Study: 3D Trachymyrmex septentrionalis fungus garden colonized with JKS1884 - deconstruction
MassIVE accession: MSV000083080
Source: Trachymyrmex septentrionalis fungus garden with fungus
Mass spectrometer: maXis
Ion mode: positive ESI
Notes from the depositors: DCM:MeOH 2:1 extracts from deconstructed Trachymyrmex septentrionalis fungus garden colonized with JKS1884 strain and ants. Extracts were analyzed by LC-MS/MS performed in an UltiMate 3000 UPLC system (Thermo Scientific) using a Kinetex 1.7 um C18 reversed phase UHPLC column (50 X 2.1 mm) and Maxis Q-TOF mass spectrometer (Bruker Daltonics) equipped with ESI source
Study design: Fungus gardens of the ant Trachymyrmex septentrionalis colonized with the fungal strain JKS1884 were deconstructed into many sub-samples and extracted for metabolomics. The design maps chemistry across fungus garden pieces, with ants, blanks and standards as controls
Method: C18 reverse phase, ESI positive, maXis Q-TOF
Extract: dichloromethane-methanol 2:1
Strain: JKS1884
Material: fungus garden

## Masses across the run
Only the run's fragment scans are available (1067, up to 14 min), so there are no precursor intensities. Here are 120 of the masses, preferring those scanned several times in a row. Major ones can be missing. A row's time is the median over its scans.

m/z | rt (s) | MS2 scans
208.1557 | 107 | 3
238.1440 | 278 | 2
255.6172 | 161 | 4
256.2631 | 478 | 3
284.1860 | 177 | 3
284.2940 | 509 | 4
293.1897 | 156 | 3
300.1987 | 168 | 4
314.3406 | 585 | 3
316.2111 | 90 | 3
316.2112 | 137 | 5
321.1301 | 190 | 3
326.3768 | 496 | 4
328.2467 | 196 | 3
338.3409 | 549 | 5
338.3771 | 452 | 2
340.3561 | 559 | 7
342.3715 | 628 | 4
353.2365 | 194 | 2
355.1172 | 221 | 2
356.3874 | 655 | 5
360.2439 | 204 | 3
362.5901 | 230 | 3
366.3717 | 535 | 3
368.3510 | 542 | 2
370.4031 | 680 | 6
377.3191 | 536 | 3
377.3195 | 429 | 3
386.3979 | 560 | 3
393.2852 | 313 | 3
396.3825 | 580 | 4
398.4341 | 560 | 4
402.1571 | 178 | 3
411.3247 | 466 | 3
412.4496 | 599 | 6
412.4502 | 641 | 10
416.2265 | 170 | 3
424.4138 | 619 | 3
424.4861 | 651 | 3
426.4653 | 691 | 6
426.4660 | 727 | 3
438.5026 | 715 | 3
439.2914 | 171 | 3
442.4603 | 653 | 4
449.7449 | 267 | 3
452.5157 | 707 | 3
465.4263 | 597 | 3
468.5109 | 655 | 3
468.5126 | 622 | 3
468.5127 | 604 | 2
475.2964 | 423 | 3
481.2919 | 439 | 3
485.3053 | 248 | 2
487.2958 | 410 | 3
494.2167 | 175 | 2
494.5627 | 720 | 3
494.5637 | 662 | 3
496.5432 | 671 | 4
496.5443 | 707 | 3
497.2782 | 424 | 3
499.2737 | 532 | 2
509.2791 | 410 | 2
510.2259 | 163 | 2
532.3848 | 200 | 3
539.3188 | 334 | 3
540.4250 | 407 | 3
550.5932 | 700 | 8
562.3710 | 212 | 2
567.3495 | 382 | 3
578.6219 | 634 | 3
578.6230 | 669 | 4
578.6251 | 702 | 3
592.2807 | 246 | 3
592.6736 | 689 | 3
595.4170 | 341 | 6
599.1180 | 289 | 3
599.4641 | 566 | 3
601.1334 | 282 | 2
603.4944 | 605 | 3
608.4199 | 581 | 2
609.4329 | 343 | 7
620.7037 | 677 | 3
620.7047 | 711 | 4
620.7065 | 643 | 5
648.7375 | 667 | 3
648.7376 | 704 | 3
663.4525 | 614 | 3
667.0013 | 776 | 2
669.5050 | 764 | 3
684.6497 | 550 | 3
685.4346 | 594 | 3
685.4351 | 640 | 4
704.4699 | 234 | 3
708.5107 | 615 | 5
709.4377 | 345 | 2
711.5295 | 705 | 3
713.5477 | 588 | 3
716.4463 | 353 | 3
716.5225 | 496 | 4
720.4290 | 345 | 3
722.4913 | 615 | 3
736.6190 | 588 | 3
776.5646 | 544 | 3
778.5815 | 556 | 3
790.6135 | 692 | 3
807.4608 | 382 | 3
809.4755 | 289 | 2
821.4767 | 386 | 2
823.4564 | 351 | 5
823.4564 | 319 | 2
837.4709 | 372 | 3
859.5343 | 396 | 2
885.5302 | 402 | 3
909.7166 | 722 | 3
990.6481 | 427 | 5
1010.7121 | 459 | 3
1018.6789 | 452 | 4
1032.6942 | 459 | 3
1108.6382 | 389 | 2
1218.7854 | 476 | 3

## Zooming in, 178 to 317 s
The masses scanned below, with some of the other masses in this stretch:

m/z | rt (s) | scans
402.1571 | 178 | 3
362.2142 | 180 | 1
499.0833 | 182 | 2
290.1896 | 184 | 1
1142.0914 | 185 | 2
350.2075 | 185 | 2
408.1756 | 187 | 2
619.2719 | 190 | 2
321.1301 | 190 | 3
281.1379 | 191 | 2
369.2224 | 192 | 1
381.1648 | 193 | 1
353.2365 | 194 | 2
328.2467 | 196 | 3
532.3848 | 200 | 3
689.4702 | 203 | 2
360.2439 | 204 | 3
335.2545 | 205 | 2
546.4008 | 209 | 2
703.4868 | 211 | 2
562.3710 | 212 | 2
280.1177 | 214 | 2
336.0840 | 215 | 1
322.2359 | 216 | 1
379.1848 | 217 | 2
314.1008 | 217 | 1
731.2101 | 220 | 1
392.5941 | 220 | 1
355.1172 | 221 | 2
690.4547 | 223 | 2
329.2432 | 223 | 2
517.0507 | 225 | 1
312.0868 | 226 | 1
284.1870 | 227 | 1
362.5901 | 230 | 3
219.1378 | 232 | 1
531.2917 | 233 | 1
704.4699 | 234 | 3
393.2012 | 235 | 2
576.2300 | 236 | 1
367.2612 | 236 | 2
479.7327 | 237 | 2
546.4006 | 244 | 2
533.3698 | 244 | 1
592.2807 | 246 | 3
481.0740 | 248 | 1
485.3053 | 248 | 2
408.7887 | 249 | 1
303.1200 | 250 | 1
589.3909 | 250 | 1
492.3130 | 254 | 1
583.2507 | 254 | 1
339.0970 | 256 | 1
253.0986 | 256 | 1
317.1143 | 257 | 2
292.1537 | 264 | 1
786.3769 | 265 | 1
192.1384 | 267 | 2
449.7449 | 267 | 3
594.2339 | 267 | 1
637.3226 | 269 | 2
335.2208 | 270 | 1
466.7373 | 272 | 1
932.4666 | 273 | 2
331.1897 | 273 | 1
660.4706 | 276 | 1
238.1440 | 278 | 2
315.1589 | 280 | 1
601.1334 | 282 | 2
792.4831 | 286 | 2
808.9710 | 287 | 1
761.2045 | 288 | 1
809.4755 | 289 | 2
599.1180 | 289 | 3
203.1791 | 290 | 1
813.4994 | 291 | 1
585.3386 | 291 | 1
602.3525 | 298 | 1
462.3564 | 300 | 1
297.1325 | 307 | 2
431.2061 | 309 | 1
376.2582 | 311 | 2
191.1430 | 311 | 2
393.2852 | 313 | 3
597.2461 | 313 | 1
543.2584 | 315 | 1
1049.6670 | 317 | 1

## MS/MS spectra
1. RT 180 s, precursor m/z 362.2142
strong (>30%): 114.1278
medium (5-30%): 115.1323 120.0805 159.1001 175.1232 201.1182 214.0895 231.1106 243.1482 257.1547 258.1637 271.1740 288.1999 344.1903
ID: Low-mass fragments fit 120.0805 C8H10N+, 114.1278 C7H16N+. Formula candidates: C21H32NO2S+, score 0.15. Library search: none.

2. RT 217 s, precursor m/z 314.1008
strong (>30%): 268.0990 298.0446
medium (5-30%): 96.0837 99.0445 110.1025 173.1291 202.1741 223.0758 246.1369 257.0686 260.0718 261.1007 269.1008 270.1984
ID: The ion is C17H16NO5+. A better scan would help confirm this.

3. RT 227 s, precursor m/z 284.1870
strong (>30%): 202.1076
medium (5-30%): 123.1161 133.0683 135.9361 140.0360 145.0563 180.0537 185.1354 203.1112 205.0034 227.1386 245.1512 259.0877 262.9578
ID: Best ion formula, uncertain: C15H26NO4+. A better scan would help confirm this. (p = 0.73).
Fragment ions: m/z 202.1076 C9H16NO4+ (loss of C6H10) | m/z 123.1161 C9H15+

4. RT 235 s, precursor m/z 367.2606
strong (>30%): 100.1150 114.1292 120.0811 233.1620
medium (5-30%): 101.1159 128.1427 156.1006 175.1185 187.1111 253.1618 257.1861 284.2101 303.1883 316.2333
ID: Low-mass fragments fit 128.1427 C8H18N+, 120.0811 C8H10N+. No formula scored well. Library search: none.

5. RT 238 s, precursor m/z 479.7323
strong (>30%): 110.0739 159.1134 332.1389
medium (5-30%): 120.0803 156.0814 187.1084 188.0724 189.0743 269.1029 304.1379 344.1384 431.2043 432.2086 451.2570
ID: Low-mass fragments fit 156.0814 C11H10N+, 120.0803 C8H10N+. No formula scored well. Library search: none.

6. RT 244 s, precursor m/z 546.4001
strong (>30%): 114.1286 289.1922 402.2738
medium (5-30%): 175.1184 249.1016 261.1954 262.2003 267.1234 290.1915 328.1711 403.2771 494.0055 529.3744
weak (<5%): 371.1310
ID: Neutral losses: NH3 to 529.3744. Low-mass fragments fit 114.1286 C7H16N+. No formula scored well. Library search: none.

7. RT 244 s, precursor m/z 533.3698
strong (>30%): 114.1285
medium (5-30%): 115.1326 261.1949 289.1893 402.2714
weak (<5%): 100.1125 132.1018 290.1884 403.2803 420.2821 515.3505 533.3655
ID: Best ion formula, uncertain: C29H49N4O5+. (p = 0.68).
Fragment ions: m/z 533.3655 precursor | m/z 114.1285 C7H16N+

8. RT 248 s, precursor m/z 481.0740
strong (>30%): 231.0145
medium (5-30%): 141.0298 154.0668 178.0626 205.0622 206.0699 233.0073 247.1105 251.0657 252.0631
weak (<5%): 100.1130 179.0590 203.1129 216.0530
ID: Likely formula C20H20N2O8S2 ([M+H]+, ion C20H21N2O8S2+). (p = 0.75).
Structure candidates for C20H20N2O8S2 [M+H]+, most likely first: Gliovirin, COc1ccc(C2SSC34CC56OC5C=CC(O)C6ON3C(=O)C2NC4=O)c(O)c1OC, p=0.17 | COc1ccc(C2SC3NC(=O)C4(CC56OC5C=CC(O)C6ON4C3=O)S2)c(O)c1OC, p=0.06 | something else, p=0.77
Fragment ions: m/z 251.0657 C11H11N2O5+ | m/z 205.0622 C10H9N2O3+ | m/z 178.0626 C10H10O3+• | m/z 141.0298 C5H5N2O3+ | m/z 100.1130 C6H14N+

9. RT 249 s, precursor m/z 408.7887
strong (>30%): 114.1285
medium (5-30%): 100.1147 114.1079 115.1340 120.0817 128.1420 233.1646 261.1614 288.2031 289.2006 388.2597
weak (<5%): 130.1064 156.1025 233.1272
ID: Low-mass fragments fit 120.0817 C8H10N+, 114.1285 C7H16N+. No formula scored well. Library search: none.

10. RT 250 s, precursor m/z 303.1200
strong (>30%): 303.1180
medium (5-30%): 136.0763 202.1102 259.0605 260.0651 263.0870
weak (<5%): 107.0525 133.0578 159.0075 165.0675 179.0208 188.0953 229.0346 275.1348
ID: Low-mass fragments fit 136.0763 C8H10NO+. No formula scored well. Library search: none.

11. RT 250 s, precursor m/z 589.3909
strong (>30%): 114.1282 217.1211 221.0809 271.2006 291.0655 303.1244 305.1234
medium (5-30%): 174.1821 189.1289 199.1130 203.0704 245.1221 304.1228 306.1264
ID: Likely formula C27H52N6O8 ([M+H]+, ion C27H53N6O8+). (p = 0.86). Likely class: Carboxylic acids and derivatives. A better scan would help confirm this.
Fragment ions: m/z 304.1228 C19H16N2O2+• | m/z 221.0809 C12H13O4+ | m/z 203.0704 C12H11O3+ | m/z 199.1130 C14H15O+ | m/z 114.1282 C7H16N+

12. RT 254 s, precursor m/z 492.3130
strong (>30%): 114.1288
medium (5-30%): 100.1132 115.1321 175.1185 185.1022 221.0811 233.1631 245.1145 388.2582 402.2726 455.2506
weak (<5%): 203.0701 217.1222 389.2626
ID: Low-mass fragments fit 114.1288 C7H16N+, 100.1132 C6H14N+. No formula scored well. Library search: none.

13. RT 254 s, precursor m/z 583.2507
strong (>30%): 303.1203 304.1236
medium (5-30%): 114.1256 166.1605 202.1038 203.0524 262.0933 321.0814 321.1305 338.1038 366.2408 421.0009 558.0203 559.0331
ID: Best ion formula, uncertain: C30H40NaO10+. (p = 0.88).
Fragment ions: m/z 321.1305 C15H22NaO6+ | m/z 303.1203 C15H20NaO5+ | m/z 203.0524 C6H12NaO6+

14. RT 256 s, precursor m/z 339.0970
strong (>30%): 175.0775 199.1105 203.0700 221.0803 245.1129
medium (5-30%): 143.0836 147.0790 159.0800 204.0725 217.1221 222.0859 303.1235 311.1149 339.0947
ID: [M+Na]+ of C15H21ClO5; probably Heptelidic acid chlorohydrin, CC(C)C1CCC(O)(CCl)C2C(=O)OCC(C(=O)O)=CC12 or a near isomer. (p = 0.74). Likely class: Prenol lipids.
Structure candidates for C15H21ClO5 [M+Na]+, most likely first: Heptelidic acid chlorohydrin, CC(C)C1CCC(O)(CCl)C2C(=O)OCC(C(=O)O)=CC12, p=0.48 | something else, p=0.52
Fragment ions: m/z 339.0947 precursor | m/z 221.0803 C12H13O4+ | m/z 217.1221 C14H17O2+ | m/z 203.0700 C12H11O3+ | m/z 199.1105 C12H16NaO+ | m/z 159.0800 C11H11O+ | m/z 147.0790 C8H12NaO+

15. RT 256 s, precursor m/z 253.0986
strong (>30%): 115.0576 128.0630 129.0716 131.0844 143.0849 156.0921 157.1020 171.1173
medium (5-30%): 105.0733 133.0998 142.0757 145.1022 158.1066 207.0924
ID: Low-mass fragments fit 171.1173 C13H15+, 157.1020 C12H13+, 145.1022 C11H13+, 143.0849 C11H11+. Formula candidates: C14H18ClO2+, score 0.35; C13H18O3P+, score 0.31. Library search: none.

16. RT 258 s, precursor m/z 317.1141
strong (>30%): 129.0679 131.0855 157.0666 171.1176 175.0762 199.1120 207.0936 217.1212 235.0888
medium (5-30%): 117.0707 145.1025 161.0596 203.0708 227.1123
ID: Comes out with scan 14, and together they fit one molecule, C15H21ClO5, as [M+Na]+ there and [M+H]+ here. [M+H]+ of C15H21ClO5; best candidate, uncertain: Heptelidic acid chlorohydrin, CC(C)C1CCC(O)(CCl)C2C(=O)OCC(C(=O)O)=CC12.

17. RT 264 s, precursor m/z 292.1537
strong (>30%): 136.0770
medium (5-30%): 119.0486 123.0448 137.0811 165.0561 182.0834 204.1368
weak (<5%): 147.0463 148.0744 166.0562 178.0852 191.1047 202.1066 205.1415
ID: Best ion formula, uncertain: C16H22NO4+. A better scan would help confirm this.

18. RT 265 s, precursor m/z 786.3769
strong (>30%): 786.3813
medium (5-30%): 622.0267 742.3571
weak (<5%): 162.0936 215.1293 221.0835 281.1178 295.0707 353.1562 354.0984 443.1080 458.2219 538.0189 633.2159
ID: Best ion formula, uncertain: C39H53N7NaO9+. A better scan would help confirm this. (p = 0.81).
Structure candidates for C39H53N7O9 [M+Na]+, most likely first: Talaromin A, CCC(C)C1NC(=O)C(C)NC(=O)C(C(C)O)NC(=O)C(Cc2ccc(O)cc2)NC(=O)C(C(C)C)NC(=O)c2ccccc2NC(=O)C2CCCN2C1=O, p=0.10 | something else, p=0.90
Fragment ions: m/z 786.3813 precursor | m/z 633.2159 C28H32N7NaO9+• | m/z 221.0835 C13H9N4+

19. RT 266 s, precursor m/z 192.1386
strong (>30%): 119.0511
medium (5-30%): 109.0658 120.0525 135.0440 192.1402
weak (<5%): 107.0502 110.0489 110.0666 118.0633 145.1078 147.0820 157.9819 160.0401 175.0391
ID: The ion is C12H18NO+. Much of the strong signal is not assigned to this ion.

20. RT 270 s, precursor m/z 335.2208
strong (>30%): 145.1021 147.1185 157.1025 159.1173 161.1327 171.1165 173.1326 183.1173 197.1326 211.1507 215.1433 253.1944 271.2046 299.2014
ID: Likely formula C20H30O4 ([M+H]+, ion C20H31O4+). (p = 0.85).
Fragment ions: m/z 299.2014 C20H27O2+ (loss of 2 H2O) | m/z 271.2046 C19H27O+ (loss of CH2O2 + H2O) | m/z 253.1944 C19H25+ | m/z 215.1433 C15H19O+ | m/z 183.1173 C14H15+ | m/z 173.1326 C13H17+ | m/z 171.1165 C13H15+ | m/z 161.1327 C12H17+ | m/z 159.1173 C12H15+ | m/z 145.1021 C11H13+

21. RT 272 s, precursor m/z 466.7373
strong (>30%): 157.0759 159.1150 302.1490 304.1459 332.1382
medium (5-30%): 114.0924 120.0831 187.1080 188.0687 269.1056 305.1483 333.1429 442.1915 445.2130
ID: Low-mass fragments fit 157.0759 C10H9N2+, 114.0924 C6H12NO+. No formula scored well. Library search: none.

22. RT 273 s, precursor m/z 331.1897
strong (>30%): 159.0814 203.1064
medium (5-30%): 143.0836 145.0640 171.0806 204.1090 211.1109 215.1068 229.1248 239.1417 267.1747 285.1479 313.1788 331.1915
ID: [M+H]+ of C20H26O4; probably 15-Hydroxy-7-oxodehydroabietic acid, CC(C)(O)c1ccc2c(c1)C(=O)CC1C(C)(C(=O)O)CCCC21C or a near isomer. (p = 0.73). Likely class: Prenol lipids.
Structure candidates for C20H26O4 [M+H]+, most likely first: 15-Hydroxy-7-oxodehydroabietic acid, CC(C)(O)c1ccc2c(c1)C(=O)CC1C(C)(C(=O)O)CCCC21C, p=0.45 | CC(CO)c1ccc2c(c1)C(=O)CC1C(C)(C(=O)O)CCCC21C (in silico), p=0.03 | something else, p=0.52
Fragment ions: m/z 331.1915 precursor | m/z 313.1788 C20H25O3+ (loss of H2O) | m/z 285.1479 C18H21O3+ (loss of C2H6O) | m/z 267.1747 C19H23O+ (loss of CH2O2 + H2O) | m/z 215.1068 C14H15O2+ | m/z 203.1064 C13H15O2+ | m/z 171.0806 C12H11O+ | m/z 159.0814 C11H11O+

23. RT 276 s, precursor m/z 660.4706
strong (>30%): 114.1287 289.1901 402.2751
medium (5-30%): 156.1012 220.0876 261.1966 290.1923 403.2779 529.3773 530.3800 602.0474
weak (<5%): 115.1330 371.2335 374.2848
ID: Best ion formula, uncertain: C36H62N5O6+. (p = 0.58).
Fragment ions: m/z 402.2751 C23H36N3O3+ | m/z 371.2335 C22H31N2O3+ | m/z 261.1966 C16H25N2O+ | m/z 220.0876 C14H10N3+ | m/z 114.1287 C7H16N+

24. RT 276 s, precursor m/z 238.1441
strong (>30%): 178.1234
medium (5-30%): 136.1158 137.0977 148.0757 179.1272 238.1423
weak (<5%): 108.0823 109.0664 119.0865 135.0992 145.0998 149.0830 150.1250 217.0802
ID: Likely formula C13H19NO3 ([M+H]+, ion C13H20NO3+). A better scan would help confirm this. (p = 0.80).
Fragment ions: m/z 238.1423 precursor | m/z 178.1234 C11H16NO+ (loss of C2H4O2) | m/z 148.0757 C9H10NO+ (loss of C4H10O2) | m/z 119.0865 C9H11+

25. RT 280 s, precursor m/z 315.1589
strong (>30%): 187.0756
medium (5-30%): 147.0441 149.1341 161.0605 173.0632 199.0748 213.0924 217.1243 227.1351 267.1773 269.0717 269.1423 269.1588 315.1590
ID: Likely formula C19H22O4 ([M+H]+, ion C19H23O4+). (p = 0.89).
Structure candidates for C19H22O4 [M+H]+, most likely first: CC(=O)c1ccc2c(c1)C(=O)CC1C(C)(C(=O)O)CCCC21C, p=0.38 | something else, p=0.62
Fragment ions: m/z 315.1590 precursor | m/z 213.0924 C14H13O2+ | m/z 199.0748 C13H11O2+ | m/z 187.0756 C12H11O2+ | m/z 161.0605 C10H9O2+ | m/z 147.0441 C9H7O2+

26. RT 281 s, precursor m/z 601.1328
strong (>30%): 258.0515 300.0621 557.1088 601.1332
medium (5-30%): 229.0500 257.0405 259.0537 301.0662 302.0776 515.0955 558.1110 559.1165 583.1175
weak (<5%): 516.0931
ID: [M+H]+ of C32H24O12, probably CC(=O)Cc1cc(=O)c2c(O)c3c(O)cc(O)c(-c4c(O)cc(O)c5c(O)c6c(=O)cc(CC(C)O)oc6cc45)c3cc2o1. (p = 0.71). Likely class: Naphthopyrans.
Structure candidates for C32H24O12 [M+H]+, most likely first: CC(=O)Cc1cc(=O)c2c(O)c3c(O)cc(O)c(-c4c(O)cc(O)c5c(O)c6c(=O)cc(CC(C)O)oc6cc45)c3cc2o1, p=0.71 | something else, p=0.29
Fragment ions: m/z 601.1332 precursor | m/z 557.1088 C30H21O11+ (loss of C2H4O) | m/z 515.0955 C28H19O10+ (loss of C4H6O2) | m/z 302.0776 C16H14O6+• | m/z 300.0621 C16H12O6+• | m/z 258.0515 C14H10O5+• | m/z 229.0500 C13H9O4+

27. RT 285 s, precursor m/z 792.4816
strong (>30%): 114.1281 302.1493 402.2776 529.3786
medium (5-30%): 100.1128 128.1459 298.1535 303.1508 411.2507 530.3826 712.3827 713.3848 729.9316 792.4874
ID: Low-mass fragments fit 114.1281 C7H16N+, 100.1128 C6H14N+. No formula scored well. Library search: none.

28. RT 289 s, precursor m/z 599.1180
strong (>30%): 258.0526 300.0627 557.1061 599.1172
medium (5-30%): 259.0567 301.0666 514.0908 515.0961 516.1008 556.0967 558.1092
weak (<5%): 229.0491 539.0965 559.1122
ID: Best ion formula, uncertain: C32H23O12+. (p = 0.82). Likely class: Naphthopyrans.
Fragment ions: m/z 599.1172 precursor | m/z 557.1061 C30H21O11+ (loss of C2H2O) | m/z 539.0965 C30H19O10+ (loss of C2H4O2) | m/z 515.0961 C28H19O10+ (loss of C4H4O2) | m/z 300.0627 C16H12O6+• | m/z 258.0526 C14H10O5+• | m/z 229.0491 C13H9O4+

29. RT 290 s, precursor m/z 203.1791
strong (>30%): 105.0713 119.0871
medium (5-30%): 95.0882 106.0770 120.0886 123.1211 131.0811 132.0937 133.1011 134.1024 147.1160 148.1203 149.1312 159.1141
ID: The ion is C15H23+. A better scan would help confirm this.

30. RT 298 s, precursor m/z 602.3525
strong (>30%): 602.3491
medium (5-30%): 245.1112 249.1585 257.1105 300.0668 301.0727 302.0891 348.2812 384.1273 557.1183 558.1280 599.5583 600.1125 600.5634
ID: No formula scored well. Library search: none.

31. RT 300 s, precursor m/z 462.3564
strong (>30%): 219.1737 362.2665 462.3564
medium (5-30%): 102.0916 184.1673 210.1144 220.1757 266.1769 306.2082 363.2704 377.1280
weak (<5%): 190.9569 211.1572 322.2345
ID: Best ion formula, uncertain: C28H48NO4+. A better scan would help confirm this.

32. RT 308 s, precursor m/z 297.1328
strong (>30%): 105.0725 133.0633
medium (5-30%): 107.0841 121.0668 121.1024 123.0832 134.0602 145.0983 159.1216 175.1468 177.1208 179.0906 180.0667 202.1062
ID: Best ion formula, uncertain: C15H21O6+. A better scan would help confirm this. Much of the strong signal is not assigned to this ion.

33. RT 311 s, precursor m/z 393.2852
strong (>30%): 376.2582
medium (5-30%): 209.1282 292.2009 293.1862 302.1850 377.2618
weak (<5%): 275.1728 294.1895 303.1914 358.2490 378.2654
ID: [M+NH4]+ of C21H33N3O3; best candidate, uncertain: CC(C)(C)C(=O)Nc1cc(NC(=O)C(C)(C)C)cc(NC(=O)C(C)(C)C)c1. (p = 0.67). Likely class: Benzene and substituted derivatives.
Structure candidates for C21H33N3O3 [M+NH4]+, most likely first: CC(C)(C)C(=O)Nc1cc(NC(=O)C(C)(C)C)cc(NC(=O)C(C)(C)C)c1, p=0.67 | N-[3,5-bis(2-methylbutanoylamino)phenyl]-2-methylbutanamide, CCC(C)C(=O)Nc1cc(NC(=O)C(C)CC)cc(NC(=O)C(C)CC)c1, p=0.05 | something else, p=0.28
Fragment ions: m/z 376.2582 C21H34N3O3+ (loss of NH3) | m/z 293.1862 C16H25N2O3+ | m/z 292.2009 C16H26N3O2+ | m/z 209.1282 C11H17N2O2+

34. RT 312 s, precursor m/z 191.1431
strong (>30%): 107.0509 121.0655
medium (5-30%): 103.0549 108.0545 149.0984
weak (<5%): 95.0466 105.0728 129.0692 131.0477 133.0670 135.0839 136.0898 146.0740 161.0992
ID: Best ion formula, uncertain: C13H19O+. Another ion of the same compound would help confirm this. Much of the strong signal is not assigned to this ion.

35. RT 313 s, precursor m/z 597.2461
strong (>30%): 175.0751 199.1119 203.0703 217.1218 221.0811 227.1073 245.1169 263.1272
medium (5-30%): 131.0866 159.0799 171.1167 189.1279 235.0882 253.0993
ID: Best ion formula, uncertain: C30H42ClO10+. (p = 0.61).
Structure candidates for C30H41ClO10 [M+H]+, most likely first: Rhinomilisin A, CC(C)C1CCC(O)(CCl)C2C(=O)OCC(C(=O)OCC3(O)CCC(C(C)C)C4C=C(C(=O)O)COC(=O)C43)=CC12, p=0.18 | something else, p=0.82
Fragment ions: m/z 263.1272 C15H19O4+ | m/z 253.0993 C14H18ClO2+ | m/z 245.1169 C15H17O3+ | m/z 235.0882 C14H16ClO+ | m/z 227.1073 C15H15O2+ | m/z 221.0811 C12H13O4+ | m/z 217.1218 C14H17O2+ | m/z 203.0703 C12H11O3+ | m/z 199.1119 C14H15O+ | m/z 189.1279 C13H17O+ | m/z 175.0751 C11H11O2+ | m/z 171.1167 C13H15+ | m/z 159.0799 C11H11O+ | m/z 131.0866 C10H11+

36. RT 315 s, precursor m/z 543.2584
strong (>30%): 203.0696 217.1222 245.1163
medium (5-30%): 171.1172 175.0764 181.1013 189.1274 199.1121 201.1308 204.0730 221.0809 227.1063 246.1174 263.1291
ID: Best ion formula, uncertain: C30H39O9+. (p = 0.70).
Structure candidates for C30H40O10 [M+H-H2O]+, most likely first: aspergilloid A, CC(C)C1CCC2=C(C(=O)OC2)C1C=C(CO)C(=O)OCC1(O)CCC(C(C)C)C2C=C(C(=O)O)COC(=O)C21, p=0.06 | CC(C)C1CCC(O)(COC(=O)C2=CC3C(C(C)C)CCC4(CO4)C3C(=O)OC2)C2C(=O)OCC(C(=O)O)=CC12, p=0.04 | something else, p=0.90
Fragment ions: m/z 263.1291 C15H19O4+ | m/z 245.1163 C15H17O3+ | m/z 227.1063 C15H15O2+ | m/z 221.0809 C12H13O4+ | m/z 217.1222 C14H17O2+ | m/z 203.0696 C12H11O3+ | m/z 199.1121 C14H15O+ | m/z 189.1274 C13H17O+ | m/z 181.1013 C14H13+ | m/z 175.0764 C11H11O2+ | m/z 171.1172 C13H15+

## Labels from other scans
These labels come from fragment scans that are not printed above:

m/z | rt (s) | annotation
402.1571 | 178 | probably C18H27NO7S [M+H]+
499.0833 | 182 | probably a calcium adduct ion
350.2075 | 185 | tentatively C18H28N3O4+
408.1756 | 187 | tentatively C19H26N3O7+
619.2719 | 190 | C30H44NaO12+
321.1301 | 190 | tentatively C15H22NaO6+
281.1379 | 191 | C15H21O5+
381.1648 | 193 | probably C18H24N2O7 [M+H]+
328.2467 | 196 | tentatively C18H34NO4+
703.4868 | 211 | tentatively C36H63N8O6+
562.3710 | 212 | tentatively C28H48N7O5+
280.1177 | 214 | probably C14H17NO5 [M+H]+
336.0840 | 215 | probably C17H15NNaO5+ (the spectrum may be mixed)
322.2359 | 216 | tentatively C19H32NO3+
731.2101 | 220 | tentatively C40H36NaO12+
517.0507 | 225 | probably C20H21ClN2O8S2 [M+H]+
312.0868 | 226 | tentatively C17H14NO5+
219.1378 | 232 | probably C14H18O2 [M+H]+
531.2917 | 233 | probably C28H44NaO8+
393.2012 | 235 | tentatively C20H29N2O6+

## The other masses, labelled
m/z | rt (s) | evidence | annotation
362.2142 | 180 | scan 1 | unlabelled
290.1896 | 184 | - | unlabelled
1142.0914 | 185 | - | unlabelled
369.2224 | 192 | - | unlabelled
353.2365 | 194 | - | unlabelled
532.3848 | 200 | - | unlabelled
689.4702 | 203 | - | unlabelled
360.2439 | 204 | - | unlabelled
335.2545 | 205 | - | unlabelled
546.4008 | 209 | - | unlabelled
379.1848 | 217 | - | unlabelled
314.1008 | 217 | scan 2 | probably C17H16NO5+
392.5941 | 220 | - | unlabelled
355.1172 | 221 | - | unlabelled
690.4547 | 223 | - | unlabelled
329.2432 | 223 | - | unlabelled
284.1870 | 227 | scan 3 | tentatively C15H26NO4+
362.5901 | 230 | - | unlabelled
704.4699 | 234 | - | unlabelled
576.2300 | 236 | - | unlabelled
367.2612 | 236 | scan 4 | unlabelled
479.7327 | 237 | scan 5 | unlabelled
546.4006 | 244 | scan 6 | unlabelled
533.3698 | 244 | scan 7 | tentatively C29H49N4O5+
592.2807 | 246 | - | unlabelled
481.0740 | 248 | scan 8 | probably C20H20N2O8S2 [M+H]+
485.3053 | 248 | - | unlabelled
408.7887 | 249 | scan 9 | unlabelled
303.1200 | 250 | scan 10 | unlabelled
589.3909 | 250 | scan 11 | probably C27H52N6O8 [M+H]+
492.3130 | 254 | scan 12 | unlabelled
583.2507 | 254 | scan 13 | tentatively C30H40NaO10+
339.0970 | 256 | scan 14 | likely Heptelidic acid chlorohydrin or an isomer, C15H21ClO5 [M+Na]+
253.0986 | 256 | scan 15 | unlabelled
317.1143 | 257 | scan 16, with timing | probably [M+H]+ of the molecule that gives 339.0970 (likely Heptelidic acid chlorohydrin or an isomer)
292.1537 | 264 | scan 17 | tentatively C16H22NO4+
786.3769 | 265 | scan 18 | tentatively C39H53N7NaO9+
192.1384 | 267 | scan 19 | probably C12H18NO+ (the spectrum may be mixed)
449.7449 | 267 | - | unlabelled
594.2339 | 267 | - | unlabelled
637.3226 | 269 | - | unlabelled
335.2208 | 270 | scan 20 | probably C20H30O4 [M+H]+
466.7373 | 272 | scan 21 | unlabelled
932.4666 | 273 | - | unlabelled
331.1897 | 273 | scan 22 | likely 15-Hydroxy-7-oxodehydroabietic acid or an isomer, C20H26O4 [M+H]+
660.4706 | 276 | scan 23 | tentatively C36H62N5O6+
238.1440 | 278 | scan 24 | probably C13H19NO3 [M+H]+
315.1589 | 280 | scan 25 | probably C19H22O4 [M+H]+
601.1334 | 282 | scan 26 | likely CC(=O)Cc1cc(=O)c2c(O)c3c(O)cc(O)c(-c4c(O)cc(O)c5c(O)c6c(=O)cc(CC(C)O)oc6cc45)c3cc2o1, C32H24O12 [M+H]+
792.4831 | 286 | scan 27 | unlabelled
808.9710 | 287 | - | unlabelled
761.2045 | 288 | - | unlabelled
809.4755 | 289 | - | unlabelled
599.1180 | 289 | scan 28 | tentatively C32H23O12+
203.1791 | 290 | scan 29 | probably C15H23+
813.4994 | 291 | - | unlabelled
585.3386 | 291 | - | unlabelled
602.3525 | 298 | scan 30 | unlabelled
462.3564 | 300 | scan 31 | tentatively C28H48NO4+
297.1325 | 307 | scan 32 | tentatively C15H21O6+ (the spectrum may be mixed)
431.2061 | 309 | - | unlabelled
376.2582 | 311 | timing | probably [M+H]+ of the molecule that gives 393.2852 (C21H33N3O3), usually a lab contaminant
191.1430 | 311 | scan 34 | tentatively C13H19O+ (the spectrum may be mixed)
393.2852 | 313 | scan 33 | tentatively CC(C)(C)C(=O)Nc1cc(NC(=O)C(C)(C)C)cc(NC(=O)C(C)(C)C)c1, C21H33N3O3 [M+NH4]+, usually a lab contaminant
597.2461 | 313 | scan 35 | tentatively C30H42ClO10+
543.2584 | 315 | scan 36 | tentatively C30H39O9+
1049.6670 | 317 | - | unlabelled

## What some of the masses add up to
- At 256 s, 2 masses probably come from one molecule, likely Heptelidic acid chlorohydrin or an isomer (C15H21ClO5): 339.0970 [M+Na]+ and 317.1143 [M+H]+.
- At 313 s, 2 masses probably come from one molecule, tentatively CC(C)(C)C(=O)Nc1cc(NC(=O)C(C)(C)C)cc(NC(=O)C(C)(C)C)c1 (C21H33N3O3), usually a lab contaminant: 393.2852 [M+NH4]+ and 376.2582 [M+H]+.